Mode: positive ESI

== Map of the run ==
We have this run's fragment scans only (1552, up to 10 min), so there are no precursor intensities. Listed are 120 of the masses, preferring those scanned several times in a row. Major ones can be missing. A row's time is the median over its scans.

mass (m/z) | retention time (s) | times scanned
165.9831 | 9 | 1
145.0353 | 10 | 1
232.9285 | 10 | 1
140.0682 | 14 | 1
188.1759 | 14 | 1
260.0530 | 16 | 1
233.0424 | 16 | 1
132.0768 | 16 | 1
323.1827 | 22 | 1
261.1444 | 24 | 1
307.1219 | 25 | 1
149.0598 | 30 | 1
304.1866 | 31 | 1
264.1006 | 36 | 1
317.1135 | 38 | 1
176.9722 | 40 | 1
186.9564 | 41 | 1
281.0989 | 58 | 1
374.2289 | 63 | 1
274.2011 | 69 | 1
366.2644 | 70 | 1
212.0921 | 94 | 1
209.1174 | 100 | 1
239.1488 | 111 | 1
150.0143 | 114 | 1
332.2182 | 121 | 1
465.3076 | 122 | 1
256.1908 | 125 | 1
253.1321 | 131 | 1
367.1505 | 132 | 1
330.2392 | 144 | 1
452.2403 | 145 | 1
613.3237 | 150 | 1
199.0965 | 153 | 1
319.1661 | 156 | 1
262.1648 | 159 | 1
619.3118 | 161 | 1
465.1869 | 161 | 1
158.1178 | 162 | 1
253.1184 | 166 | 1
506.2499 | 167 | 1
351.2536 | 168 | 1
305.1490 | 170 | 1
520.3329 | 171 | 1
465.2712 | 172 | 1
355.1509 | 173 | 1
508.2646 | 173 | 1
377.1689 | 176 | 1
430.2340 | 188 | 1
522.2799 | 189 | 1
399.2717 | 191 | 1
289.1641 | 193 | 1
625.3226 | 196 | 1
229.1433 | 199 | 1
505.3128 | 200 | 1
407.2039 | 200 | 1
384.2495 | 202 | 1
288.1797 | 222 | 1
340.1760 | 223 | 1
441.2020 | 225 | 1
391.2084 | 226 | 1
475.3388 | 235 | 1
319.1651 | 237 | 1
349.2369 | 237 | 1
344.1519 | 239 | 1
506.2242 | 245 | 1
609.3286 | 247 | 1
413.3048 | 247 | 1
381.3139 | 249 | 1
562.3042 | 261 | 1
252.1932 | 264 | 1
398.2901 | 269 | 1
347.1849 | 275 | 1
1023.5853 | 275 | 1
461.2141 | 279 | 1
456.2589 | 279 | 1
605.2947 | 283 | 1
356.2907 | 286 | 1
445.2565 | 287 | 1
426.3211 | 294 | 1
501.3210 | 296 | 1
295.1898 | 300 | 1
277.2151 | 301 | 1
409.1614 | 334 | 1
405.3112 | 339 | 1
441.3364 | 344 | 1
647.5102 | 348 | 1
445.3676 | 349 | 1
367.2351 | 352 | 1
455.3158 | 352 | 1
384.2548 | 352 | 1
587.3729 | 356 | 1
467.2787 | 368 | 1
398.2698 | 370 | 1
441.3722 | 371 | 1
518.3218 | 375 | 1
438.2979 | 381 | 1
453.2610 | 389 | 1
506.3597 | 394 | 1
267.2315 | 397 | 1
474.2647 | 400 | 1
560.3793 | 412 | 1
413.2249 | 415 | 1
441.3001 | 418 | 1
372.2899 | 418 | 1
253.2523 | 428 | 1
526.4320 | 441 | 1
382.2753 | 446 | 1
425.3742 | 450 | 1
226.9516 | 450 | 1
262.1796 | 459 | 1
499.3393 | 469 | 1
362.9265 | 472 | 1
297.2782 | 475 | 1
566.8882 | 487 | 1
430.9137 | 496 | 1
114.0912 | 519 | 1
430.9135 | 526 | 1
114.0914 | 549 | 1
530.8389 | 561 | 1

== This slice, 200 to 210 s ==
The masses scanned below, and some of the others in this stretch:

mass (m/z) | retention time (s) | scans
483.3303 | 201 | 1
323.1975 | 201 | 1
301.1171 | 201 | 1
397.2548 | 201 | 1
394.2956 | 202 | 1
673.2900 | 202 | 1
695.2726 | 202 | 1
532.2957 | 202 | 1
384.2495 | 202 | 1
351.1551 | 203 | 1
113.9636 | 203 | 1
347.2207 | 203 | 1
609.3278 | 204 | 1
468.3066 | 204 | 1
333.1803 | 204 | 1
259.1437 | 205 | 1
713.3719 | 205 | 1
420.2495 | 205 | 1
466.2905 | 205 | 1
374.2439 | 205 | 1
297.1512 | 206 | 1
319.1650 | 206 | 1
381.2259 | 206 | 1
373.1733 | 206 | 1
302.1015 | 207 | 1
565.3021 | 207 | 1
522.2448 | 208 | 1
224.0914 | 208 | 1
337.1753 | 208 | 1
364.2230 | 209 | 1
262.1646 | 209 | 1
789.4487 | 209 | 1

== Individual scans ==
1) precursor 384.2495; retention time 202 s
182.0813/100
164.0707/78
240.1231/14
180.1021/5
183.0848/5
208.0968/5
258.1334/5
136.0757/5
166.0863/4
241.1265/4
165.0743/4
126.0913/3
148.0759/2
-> Ion formula probably C19H34N3O5+. A better scan would help confirm this. (p = 0.75).
Peak formulas, by exact mass:
  258.1334 C12H20NO5+
  240.1231 C12H18NO4+
  208.0968 C11H14NO3+
  182.0813 C9H12NO3+
  180.1021 C10H14NO2+
  166.0863 C9H12NO2+
  164.0707 C9H10NO2+
  136.0757 C8H10NO+

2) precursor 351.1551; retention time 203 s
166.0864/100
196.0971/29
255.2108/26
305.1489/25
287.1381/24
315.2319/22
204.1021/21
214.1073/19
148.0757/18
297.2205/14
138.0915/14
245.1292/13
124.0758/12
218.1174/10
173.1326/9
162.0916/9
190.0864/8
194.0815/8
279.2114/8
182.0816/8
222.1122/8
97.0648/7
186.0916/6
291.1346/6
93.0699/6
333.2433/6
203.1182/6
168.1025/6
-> Ion C17H23N2O6+, likely [M+H]+ of C17H22N2O6; structure open. (p = 0.82).
Peak formulas, by exact mass:
  305.1489 C16H21N2O4+ loss of CH2O2
  291.1346 C15H19N2O4+ loss of C2H4O2
  287.1381 C16H19N2O3+ loss of CH2O2 + H2O
  245.1292 C14H17N2O2+
  222.1122 C12H16NO3+
  218.1174 C13H16NO2+
  214.1073 C10H16NO4+
  204.1021 C12H14NO2+
  203.1182 C12H15N2O+
  196.0971 C10H14NO3+
  194.0815 C10H12NO3+
  190.0864 C11H12NO2+
  186.0916 C12H12NO+
  182.0816 C9H12NO3+
  173.1326 C13H17+
  168.1025 C9H14NO2+
  166.0864 C9H12NO2+
  162.0916 C10H12NO+
  148.0757 C9H10NO+
  138.0915 C8H12NO+
  124.0758 C7H10NO+
  97.0648 C6H9O+
  93.0699 C7H9+

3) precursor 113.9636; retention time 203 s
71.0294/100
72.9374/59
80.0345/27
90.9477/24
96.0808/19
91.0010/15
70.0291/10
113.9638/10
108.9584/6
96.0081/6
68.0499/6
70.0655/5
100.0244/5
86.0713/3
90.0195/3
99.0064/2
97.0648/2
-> Probably not a sample metabolite as such: iron adduct ion, FeC2H4NO+. A better scan would help confirm this. (p = 0.95)

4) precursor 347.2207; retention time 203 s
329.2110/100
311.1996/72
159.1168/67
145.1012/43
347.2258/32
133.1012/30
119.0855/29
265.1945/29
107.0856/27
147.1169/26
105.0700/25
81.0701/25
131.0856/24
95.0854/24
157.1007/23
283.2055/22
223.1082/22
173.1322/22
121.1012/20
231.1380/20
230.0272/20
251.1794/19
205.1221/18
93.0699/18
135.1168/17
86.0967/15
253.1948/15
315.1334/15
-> Losses from the precursor: H2O to 329.2110, 2 H2O to 311.1996, CH2O2 + H2O to 283.2055. By mass alone: 173.1322 C13H17+, 159.1168 C12H15+, 157.1007 C12H13+, 147.1169 C11H15+, 145.1012 C11H13+, 135.1168 C10H15+, 133.1012 C10H13+, 131.0856 C10H11+, 121.1012 C9H13+, 119.0855 C9H11+, 107.0856 C8H11+, 105.0700 C8H9+, 95.0854 C7H11+, 93.0699 C7H9+, 86.0967 C5H12N+, 81.0701 C6H9+.

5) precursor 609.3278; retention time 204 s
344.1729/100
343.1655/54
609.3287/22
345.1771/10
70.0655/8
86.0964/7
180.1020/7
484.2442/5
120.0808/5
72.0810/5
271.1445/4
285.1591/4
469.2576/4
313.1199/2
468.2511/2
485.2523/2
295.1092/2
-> Ion formula probably C33H45N4O7+. (p = 0.50).
Peak formulas, by exact mass:
  609.3287 precursor
  484.2442 C26H34N3O6+
  344.1729 C19H24N2O4+•
  343.1655 C19H23N2O4+
  285.1591 C17H21N2O2+
  271.1445 C16H19N2O2+
  180.1020 C10H14NO2+
  120.0808 C8H10N+
  86.0964 C5H12N+
  72.0810 C4H10N+
  70.0655 C4H8N+

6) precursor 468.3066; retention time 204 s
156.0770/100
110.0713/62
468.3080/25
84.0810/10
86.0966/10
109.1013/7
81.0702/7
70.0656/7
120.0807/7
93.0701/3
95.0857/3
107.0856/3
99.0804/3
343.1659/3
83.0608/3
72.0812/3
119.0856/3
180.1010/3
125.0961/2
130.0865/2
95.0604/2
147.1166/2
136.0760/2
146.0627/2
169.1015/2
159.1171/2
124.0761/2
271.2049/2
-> Ion formula probably C24H42N3O6+. A better scan would help confirm this. (p = 0.84).
Peak formulas, by exact mass:
  468.3080 precursor
  156.0770 C6H10N3O2+
  120.0807 C8H10N+
  110.0713 C5H8N3+
  109.1013 C8H13+
  86.0966 C5H12N+
  84.0810 C5H10N+
  81.0702 C6H9+
  70.0656 C4H8N+

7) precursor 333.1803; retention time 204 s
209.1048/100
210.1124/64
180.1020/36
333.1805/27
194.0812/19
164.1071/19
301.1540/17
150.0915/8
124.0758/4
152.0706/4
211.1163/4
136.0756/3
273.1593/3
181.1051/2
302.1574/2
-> Ion formula probably C18H25N2O4+. (p = 0.52).
Peak formulas, by exact mass:
  333.1805 precursor
  301.1540 C17H21N2O3+ loss of CH4O
  210.1124 C11H16NO3+
  209.1048 C11H15NO3+•
  194.0812 C10H12NO3+
  180.1020 C10H14NO2+
  164.1071 C10H14NO+
  152.0706 C8H10NO2+
  150.0915 C9H12NO+
  124.0758 C7H10NO+

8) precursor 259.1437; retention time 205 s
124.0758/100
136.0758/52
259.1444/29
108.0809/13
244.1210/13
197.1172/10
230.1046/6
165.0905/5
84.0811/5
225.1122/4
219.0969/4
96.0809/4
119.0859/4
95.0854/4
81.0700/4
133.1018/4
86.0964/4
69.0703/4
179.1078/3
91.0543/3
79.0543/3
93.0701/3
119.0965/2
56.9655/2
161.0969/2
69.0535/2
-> Ion formula probably C15H19N2O2+. This ion alone may not settle the call. (p = 0.55).
Peak formulas, by exact mass:
  259.1444 precursor
  244.1210 C14H16N2O2+•
  165.0905 C10H13O2+ loss of C5H6N2
  136.0758 C8H10NO+
  124.0758 C7H10NO+
  119.0859 C9H11+
  108.0809 C7H10N+
  96.0809 C6H10N+
  95.0854 C7H11+
  84.0811 C5H10N+
  81.0700 C6H9+

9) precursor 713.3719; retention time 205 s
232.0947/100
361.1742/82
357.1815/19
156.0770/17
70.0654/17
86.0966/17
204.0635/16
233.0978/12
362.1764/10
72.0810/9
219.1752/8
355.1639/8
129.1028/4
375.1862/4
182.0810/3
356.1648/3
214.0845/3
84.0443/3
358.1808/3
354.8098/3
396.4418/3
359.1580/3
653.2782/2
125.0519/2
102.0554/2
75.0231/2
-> By mass alone: 156.0770 C6H10N3O2+, 86.0966 C5H12N+, 72.0810 C4H10N+, 70.0654 C4H8N+.

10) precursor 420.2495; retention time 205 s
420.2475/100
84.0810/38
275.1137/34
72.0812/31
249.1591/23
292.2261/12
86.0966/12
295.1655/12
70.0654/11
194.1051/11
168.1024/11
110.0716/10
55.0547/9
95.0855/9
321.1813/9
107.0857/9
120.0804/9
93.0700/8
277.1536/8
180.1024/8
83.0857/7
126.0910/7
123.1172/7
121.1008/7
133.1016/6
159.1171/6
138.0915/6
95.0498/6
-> By mass alone: 159.1171 C12H15+, 138.0915 C8H12NO+, 133.1016 C10H13+, 123.1172 C9H15+, 121.1008 C9H13+, 120.0804 C8H10N+, 110.0716 C5H8N3+, 107.0857 C8H11+, 95.0855 C7H11+, 95.0498 C6H7O+, 93.0700 C7H9+, 86.0966 C5H12N+, 84.0810 C5H10N+, 83.0857 C6H11+, 72.0812 C4H10N+, 70.0654 C4H8N+, 55.0547 C4H7+.

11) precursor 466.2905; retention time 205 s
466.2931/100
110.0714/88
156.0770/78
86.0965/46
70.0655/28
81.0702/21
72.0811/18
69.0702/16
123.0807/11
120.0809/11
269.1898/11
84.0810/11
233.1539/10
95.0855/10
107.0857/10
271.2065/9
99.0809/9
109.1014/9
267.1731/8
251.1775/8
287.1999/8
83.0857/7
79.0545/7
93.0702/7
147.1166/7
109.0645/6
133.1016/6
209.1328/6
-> Ion formula probably C24H40N3O6+. (p = 0.53).
Peak formulas, by exact mass:
  466.2931 precursor
  287.1999 C19H27O2+
  271.2065 C19H27O+
  269.1898 C19H25O+
  233.1539 C15H21O2+
  209.1328 C16H17+
  156.0770 C6H10N3O2+
  147.1166 C11H15+
  133.1016 C10H13+
  123.0807 C8H11O+
  120.0809 C8H10N+
  110.0714 C5H8N3+
  109.1014 C8H13+
  109.0645 C7H9O+
  107.0857 C8H11+
  99.0809 C6H11O+
  95.0855 C7H11+
  93.0702 C7H9+
  86.0965 C5H12N+
  84.0810 C5H10N+
  83.0857 C6H11+
  81.0702 C6H9+
  79.0545 C6H7+
  72.0811 C4H10N+
  70.0655 C4H8N+
  69.0702 C5H9+

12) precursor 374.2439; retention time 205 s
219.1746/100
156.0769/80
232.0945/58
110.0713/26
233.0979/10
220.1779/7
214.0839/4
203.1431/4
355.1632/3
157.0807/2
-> Ion C21H32N3O3+, likely [M+H]+ of C21H31N3O3; structure open. (p = 0.92). Likely class: Carboxylic acids and derivatives. A better scan would help confirm this.
Ranked candidates for C21H31N3O3 [M+H]+:
  CC(C)(C)c1cc(CNC(Cc2cnc[nH]2)C(=O)O)cc(C(C)(C)C)c1O (in silico), p=18%
  something else, p=82%
Peak formulas, by exact mass:
  219.1746 C15H23O+
  156.0769 C6H10N3O2+
  110.0713 C5H8N3+

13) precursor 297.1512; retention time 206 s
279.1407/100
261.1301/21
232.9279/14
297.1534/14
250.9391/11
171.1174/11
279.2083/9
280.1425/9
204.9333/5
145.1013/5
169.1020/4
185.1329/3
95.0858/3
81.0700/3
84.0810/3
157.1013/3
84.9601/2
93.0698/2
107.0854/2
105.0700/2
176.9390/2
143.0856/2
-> Ranked ion formulas (unconfirmed): C16H25O3S+ 0.71. Top candidate: [M+H]+ of C16H24O3S. Under C16H25O3S+: peaks explained: 279.1407 C16H23O2S+, 261.1301 C16H21OS+, 171.1174 C13H15+, 145.1013 C11H13+. Losses from the precursor: H2O to 279.1407, 2 H2O to 261.1301.

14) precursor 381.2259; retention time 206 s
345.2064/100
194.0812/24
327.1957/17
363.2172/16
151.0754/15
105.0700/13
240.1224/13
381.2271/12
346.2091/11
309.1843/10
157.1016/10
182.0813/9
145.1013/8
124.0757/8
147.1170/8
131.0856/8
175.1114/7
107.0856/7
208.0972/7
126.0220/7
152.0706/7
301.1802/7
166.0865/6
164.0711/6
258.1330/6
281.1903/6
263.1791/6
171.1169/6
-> Ion C21H33O6+, likely [M+H]+ of C21H32O6; structure open. (p = 0.74). Likely class: Steroids and steroid derivatives.
Peak formulas, by exact mass:
  381.2271 precursor
  363.2172 C21H31O5+ loss of H2O
  345.2064 C21H29O4+ loss of 2 H2O
  327.1957 C21H27O3+ loss of 3 H2O
  309.1843 C21H25O2+
  301.1802 C19H25O3+
  281.1903 C20H25O+
  263.1791 C20H23+
  175.1114 C12H15O+
  171.1169 C13H15+
  157.1016 C12H13+
  151.0754 C9H11O2+
  147.1170 C11H15+
  145.1013 C11H13+
  131.0856 C10H11+
  107.0856 C8H11+
  105.0700 C8H9+

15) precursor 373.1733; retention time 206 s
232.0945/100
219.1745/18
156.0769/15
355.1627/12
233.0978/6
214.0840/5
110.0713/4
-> Ion formula probably C18H26N2NaO5+. This ion alone may not settle the call. (p = 0.53).
Peak formulas, by exact mass:
  355.1627 C18H24N2NaO4+ loss of H2O
  232.0945 C11H15NNaO3+
  219.1745 C15H23O+
  214.0840 C11H13NNaO2+

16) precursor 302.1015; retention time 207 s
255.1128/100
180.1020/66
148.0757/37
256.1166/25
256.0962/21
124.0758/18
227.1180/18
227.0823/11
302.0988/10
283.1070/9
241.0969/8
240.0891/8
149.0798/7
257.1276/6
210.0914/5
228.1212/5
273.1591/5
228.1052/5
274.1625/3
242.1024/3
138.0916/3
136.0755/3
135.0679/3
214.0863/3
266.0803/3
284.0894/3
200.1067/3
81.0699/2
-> Ion formula probably C16H16NO5+. A better scan would help confirm this.

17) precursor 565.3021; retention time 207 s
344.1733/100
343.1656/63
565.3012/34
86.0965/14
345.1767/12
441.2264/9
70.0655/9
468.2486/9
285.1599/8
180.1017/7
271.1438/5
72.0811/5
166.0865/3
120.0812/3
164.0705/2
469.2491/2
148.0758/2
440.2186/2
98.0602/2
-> By mass alone: 86.0965 C5H12N+, 72.0811 C4H10N+, 70.0655 C4H8N+.

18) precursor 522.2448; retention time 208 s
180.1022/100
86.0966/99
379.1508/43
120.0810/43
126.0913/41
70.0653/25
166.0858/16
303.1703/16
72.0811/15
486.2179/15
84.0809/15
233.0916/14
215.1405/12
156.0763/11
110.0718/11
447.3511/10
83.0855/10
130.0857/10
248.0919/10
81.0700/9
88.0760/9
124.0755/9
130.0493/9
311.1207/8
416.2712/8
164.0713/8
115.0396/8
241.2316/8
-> Ranked ion formulas (unconfirmed): C25H36N3O9+ 0.28; C26H40N3O4S2+ 0.10. By mass alone: 156.0763 C6H10N3O2+, 130.0493 C5H8NO3+, 126.0913 C7H12NO+, 120.0810 C8H10N+, 115.0396 C5H7O3+, 88.0760 C4H10NO+, 86.0966 C5H12N+, 84.0809 C5H10N+, 83.0855 C6H11+, 81.0700 C6H9+, 72.0811 C4H10N+, 70.0653 C4H8N+.

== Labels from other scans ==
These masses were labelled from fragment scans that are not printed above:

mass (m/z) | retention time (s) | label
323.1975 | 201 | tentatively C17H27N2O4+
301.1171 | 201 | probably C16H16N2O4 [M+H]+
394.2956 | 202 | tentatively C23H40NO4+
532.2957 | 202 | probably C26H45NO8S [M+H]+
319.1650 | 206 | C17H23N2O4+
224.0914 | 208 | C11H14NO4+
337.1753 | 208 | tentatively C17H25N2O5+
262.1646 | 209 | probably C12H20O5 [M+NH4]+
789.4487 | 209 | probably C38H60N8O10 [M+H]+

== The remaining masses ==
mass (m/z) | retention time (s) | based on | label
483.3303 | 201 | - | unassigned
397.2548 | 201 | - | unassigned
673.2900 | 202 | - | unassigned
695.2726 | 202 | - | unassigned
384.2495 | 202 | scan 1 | tentatively C19H34N3O5+
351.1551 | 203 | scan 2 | probably C17H22N2O6 [M+H]+
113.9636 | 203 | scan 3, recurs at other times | probably an iron adduct ion (perhaps background, or a peak's tail)
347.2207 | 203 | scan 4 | unassigned
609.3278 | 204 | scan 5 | tentatively C33H45N4O7+
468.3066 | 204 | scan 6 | tentatively C24H42N3O6+
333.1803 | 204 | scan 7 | tentatively C18H25N2O4+
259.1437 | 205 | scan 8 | tentatively C15H19N2O2+
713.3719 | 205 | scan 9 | unassigned
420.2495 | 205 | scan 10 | unassigned
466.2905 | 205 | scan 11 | tentatively C24H40N3O6+
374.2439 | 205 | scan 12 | probably C21H31N3O3 [M+H]+
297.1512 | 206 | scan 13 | unassigned
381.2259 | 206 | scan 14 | probably C21H32O6 [M+H]+
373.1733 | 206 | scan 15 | tentatively C18H26N2NaO5+
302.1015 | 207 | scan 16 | tentatively C16H16NO5+
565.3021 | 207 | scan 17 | unassigned
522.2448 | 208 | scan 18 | unassigned
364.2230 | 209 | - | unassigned